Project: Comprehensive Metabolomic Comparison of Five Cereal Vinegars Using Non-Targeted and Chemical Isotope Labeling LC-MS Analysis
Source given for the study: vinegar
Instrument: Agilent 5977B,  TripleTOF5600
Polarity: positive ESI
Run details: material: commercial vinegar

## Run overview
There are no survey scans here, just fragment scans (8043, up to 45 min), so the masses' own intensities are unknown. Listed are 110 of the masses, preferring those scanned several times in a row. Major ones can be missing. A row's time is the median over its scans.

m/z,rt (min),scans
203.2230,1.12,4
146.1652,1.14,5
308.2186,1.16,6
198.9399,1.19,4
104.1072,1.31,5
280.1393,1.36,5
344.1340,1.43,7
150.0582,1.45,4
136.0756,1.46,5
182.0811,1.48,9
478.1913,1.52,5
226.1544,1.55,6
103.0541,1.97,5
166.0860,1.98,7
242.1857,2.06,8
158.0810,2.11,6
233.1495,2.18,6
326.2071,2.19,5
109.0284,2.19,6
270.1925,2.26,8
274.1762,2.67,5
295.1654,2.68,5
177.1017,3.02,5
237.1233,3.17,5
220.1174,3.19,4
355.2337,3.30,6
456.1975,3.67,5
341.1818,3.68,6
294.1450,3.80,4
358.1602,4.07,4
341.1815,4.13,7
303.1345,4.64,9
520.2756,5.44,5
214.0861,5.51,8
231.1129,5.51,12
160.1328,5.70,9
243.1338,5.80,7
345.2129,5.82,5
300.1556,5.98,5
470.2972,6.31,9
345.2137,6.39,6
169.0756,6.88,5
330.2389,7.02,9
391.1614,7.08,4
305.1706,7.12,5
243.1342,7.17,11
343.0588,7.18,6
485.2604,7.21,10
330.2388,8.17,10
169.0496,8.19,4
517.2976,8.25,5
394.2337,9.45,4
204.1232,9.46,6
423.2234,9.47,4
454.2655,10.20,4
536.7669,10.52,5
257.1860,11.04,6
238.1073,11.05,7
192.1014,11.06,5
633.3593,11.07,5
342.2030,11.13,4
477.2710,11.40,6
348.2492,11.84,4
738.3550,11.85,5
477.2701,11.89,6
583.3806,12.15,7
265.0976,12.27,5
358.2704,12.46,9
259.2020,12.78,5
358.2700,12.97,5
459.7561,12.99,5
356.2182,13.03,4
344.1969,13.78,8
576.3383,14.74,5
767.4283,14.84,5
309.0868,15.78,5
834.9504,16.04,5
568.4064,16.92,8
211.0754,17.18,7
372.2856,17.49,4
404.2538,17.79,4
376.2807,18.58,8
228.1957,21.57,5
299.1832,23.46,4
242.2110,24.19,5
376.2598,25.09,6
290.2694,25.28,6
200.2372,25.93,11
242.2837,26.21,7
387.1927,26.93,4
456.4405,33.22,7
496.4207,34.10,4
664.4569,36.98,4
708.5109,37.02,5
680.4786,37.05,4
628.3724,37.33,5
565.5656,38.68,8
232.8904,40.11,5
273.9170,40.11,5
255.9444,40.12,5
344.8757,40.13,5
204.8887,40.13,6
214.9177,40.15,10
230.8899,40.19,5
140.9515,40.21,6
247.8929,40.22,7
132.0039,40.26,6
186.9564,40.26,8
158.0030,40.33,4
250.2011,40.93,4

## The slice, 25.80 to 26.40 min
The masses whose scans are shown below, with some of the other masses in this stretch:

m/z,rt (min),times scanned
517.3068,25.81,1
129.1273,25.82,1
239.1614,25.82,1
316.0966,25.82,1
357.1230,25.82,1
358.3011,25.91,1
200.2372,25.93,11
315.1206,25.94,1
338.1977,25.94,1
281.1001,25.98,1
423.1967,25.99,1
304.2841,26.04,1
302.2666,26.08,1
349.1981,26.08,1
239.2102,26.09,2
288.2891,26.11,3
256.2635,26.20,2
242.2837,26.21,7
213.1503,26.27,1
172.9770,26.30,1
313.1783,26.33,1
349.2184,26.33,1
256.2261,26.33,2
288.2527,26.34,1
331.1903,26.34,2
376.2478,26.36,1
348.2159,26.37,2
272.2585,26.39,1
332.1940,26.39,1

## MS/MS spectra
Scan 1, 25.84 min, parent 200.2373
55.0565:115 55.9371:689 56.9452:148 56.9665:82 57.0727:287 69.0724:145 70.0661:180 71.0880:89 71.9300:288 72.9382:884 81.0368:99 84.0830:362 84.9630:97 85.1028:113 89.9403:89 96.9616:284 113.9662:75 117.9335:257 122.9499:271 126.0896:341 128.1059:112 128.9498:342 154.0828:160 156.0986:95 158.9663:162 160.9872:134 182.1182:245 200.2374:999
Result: Best ion formula, uncertain: C13H30N+. Much of the strong signal is not assigned to this ion.

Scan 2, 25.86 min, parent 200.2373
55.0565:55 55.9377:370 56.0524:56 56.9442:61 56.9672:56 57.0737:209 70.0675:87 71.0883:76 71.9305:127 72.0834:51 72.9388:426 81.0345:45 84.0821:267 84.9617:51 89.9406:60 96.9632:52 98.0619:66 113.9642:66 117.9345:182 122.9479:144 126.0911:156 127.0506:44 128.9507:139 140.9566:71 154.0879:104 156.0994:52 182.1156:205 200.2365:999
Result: Best ion formula, uncertain: C13H30N+. Much of the strong signal is not assigned to this ion.

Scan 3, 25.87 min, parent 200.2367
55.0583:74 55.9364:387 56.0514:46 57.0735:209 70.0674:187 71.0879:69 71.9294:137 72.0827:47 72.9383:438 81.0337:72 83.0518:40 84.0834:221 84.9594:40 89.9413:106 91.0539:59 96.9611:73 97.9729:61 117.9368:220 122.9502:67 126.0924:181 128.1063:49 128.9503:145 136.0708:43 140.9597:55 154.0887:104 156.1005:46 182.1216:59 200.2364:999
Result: Best ion formula, uncertain: C13H30N+. Much of the strong signal is not assigned to this ion.

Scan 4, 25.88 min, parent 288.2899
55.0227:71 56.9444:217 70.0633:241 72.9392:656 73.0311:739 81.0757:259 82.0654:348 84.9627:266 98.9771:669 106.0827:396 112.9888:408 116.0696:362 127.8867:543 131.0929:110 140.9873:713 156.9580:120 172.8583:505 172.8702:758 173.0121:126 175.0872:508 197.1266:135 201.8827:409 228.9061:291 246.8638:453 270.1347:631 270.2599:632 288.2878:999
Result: Best ion formula, uncertain: C17H38NO2+. Much of the strong signal is not assigned to this ion.

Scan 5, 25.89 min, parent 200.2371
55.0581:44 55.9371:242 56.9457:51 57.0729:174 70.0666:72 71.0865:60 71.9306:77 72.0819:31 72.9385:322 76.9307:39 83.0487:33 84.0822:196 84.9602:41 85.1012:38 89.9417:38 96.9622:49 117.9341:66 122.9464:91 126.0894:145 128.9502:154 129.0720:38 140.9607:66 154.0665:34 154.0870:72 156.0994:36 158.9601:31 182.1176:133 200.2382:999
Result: Best ion formula, uncertain: C13H30N+.

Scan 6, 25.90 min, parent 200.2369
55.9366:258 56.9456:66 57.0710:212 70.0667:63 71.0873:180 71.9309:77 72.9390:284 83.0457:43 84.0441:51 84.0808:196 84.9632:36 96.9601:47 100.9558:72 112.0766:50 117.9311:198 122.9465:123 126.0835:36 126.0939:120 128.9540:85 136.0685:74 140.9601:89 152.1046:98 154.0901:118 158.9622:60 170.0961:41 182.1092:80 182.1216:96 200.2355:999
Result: No confident formula. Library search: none.

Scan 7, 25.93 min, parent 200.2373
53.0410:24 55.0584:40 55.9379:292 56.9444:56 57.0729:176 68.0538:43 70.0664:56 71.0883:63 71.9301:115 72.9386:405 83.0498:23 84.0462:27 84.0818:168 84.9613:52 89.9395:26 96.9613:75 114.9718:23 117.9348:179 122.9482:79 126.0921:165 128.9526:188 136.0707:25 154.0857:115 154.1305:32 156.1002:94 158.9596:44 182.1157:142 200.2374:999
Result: Best ion formula, uncertain: C13H30N+. Much of the strong signal is not assigned to this ion.

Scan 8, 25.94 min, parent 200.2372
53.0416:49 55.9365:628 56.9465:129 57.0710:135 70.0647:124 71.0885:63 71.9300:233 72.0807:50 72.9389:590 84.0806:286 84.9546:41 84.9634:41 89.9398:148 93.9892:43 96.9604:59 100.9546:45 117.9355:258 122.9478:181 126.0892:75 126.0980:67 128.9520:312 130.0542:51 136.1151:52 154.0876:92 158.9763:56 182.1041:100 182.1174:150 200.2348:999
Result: Low-mass fragments fit 72.0807 C4H10N+. No confident formula. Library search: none.

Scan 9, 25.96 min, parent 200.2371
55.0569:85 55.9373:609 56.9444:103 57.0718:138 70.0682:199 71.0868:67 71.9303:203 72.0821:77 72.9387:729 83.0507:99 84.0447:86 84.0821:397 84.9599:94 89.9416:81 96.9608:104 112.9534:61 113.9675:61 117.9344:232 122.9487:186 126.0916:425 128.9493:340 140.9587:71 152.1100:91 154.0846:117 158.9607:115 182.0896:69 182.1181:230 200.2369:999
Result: Best ion formula, uncertain: C13H30N+. Much of the strong signal is not assigned to this ion.

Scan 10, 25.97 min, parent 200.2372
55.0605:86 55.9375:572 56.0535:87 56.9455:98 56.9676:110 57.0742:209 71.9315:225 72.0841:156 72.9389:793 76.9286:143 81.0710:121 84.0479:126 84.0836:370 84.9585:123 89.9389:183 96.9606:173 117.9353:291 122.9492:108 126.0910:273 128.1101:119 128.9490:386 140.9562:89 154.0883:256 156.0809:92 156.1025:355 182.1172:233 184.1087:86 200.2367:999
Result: Best ion formula, uncertain: C13H30N+. Much of the strong signal is not assigned to this ion.

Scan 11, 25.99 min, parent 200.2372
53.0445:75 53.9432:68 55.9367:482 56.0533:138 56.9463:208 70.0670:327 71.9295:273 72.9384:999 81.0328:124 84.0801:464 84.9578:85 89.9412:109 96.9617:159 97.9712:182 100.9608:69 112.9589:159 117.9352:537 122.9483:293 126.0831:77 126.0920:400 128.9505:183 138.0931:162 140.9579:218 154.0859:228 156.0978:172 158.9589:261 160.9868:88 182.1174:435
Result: Best ion formula, uncertain: C13H30N+. Much of the strong signal is not assigned to this ion.

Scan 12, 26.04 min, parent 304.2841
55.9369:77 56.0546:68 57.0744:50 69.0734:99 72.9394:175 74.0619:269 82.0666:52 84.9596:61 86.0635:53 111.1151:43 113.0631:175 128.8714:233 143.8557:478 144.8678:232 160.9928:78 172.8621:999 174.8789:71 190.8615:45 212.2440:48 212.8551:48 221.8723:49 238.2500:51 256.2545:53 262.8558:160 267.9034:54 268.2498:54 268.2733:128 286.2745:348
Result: Best ion formula, uncertain: C17H38NO3+. Much of the strong signal is not assigned to this ion.

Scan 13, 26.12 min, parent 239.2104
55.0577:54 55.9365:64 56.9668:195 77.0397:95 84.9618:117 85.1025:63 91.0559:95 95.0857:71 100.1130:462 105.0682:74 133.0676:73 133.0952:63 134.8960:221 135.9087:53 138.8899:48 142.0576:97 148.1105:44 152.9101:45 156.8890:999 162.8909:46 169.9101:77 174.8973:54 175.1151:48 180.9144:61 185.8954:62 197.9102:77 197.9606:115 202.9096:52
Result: Low-mass fragments fit 100.1130 C6H14N+, 95.0857 C7H11+. No confident formula. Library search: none.

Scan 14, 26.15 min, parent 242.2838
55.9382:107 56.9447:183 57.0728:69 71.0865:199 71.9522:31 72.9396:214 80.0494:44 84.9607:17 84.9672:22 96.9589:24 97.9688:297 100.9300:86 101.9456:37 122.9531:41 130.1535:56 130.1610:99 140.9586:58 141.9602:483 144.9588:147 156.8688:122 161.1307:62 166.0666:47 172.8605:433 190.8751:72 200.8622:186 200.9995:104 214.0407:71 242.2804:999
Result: Low-mass fragments fit 71.0865 C5H11+. No confident formula. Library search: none.

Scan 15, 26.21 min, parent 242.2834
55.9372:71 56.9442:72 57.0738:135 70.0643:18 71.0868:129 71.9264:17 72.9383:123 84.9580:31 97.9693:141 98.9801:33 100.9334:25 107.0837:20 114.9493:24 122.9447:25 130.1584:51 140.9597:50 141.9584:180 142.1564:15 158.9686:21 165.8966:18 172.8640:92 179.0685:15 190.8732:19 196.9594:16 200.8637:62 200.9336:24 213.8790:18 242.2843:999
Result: Ion formula C16H36N+; adduct and structure open. A better scan would help confirm this.

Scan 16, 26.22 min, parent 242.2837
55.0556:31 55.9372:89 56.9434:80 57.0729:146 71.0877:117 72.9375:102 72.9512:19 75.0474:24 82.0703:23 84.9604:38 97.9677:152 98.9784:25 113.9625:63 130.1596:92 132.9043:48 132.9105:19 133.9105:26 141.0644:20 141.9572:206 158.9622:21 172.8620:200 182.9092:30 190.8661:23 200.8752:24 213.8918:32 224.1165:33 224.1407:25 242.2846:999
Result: Ion formula C16H36N+; adduct and structure open.

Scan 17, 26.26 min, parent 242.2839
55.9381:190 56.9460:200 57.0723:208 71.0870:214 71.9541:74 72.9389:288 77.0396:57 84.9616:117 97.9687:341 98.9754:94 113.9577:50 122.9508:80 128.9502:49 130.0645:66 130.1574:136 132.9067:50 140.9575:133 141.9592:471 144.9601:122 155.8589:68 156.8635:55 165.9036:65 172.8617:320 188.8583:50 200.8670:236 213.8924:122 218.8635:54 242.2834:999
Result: Best ion formula, uncertain: C16H36N+. Much of the strong signal is not assigned to this ion.

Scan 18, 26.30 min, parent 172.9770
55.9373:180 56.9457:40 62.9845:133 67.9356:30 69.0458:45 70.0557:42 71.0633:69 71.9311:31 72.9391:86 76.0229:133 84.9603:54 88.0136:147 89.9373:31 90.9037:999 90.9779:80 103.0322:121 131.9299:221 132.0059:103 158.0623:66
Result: Reads as inorganic or metal-containing ion. Estimated probability 0.80.

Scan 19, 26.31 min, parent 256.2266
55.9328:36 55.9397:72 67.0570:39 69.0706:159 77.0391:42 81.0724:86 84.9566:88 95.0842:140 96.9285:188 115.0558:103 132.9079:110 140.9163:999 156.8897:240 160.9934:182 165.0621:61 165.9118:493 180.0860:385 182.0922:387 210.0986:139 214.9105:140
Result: Best ion formula, uncertain: C15H30NO2+. Much of the strong signal is not assigned to this ion.

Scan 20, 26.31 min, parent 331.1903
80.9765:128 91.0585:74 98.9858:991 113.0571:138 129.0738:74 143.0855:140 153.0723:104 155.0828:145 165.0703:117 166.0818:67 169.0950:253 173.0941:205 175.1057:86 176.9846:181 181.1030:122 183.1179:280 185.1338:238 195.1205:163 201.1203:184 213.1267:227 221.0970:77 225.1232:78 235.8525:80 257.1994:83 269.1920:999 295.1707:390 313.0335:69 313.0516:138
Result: Best ion formula, uncertain: C20H27O4+.

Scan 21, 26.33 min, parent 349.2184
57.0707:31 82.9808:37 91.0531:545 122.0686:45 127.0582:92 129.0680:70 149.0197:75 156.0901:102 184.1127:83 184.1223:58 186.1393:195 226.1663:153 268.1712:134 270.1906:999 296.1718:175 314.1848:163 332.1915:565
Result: Best ion formula, uncertain: C20H30NO4+. The selected precursor is its M+1 isotope peak.

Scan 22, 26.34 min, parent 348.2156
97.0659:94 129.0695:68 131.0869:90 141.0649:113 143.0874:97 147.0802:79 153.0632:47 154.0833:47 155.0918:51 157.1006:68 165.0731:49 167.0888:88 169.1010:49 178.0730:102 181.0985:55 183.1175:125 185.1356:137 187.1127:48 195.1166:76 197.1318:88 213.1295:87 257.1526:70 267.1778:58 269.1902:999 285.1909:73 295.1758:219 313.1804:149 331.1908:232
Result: Ion formula C20H30NO4+; adduct and structure open. Estimated probability 0.96.
Peak assignments: 331.1908 C20H27O4+ | 313.1804 C20H25O3+ | 269.1902 C19H25O+ | 257.1526 C17H21O2+ | 197.1318 C15H17+ | 187.1127 C13H15O+ | 183.1175 C14H15+ | 169.1010 C13H13+ | 157.1006 C12H13+ | 147.0802 C10H11O+ | 129.0695 C10H9+ | 97.0659 C6H9O+

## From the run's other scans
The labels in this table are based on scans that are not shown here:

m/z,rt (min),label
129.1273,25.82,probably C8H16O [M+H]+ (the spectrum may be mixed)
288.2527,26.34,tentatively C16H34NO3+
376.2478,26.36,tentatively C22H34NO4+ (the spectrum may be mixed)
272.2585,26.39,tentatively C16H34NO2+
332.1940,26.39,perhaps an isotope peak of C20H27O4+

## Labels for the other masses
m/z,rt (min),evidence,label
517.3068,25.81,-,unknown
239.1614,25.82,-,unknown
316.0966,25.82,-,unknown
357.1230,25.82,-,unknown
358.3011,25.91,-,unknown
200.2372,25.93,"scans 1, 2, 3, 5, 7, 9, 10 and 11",tentatively C13H30N+ (the spectrum may be mixed)
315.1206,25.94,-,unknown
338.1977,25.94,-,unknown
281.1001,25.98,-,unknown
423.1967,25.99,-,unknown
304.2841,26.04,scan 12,tentatively C17H38NO3+ (the spectrum may be mixed)
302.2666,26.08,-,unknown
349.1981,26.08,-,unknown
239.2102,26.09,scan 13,unknown
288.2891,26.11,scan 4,tentatively C17H38NO2+ (the spectrum may be mixed)
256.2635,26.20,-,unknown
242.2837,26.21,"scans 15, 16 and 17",probably C16H36N+
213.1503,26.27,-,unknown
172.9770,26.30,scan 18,probably an inorganic or metal-containing ion
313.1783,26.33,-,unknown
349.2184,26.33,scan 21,perhaps an isotope peak of C20H30NO4+
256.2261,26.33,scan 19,tentatively C15H30NO2+ (the spectrum may be mixed)
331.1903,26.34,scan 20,tentatively C20H27O4+
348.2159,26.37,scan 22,C20H30NO4+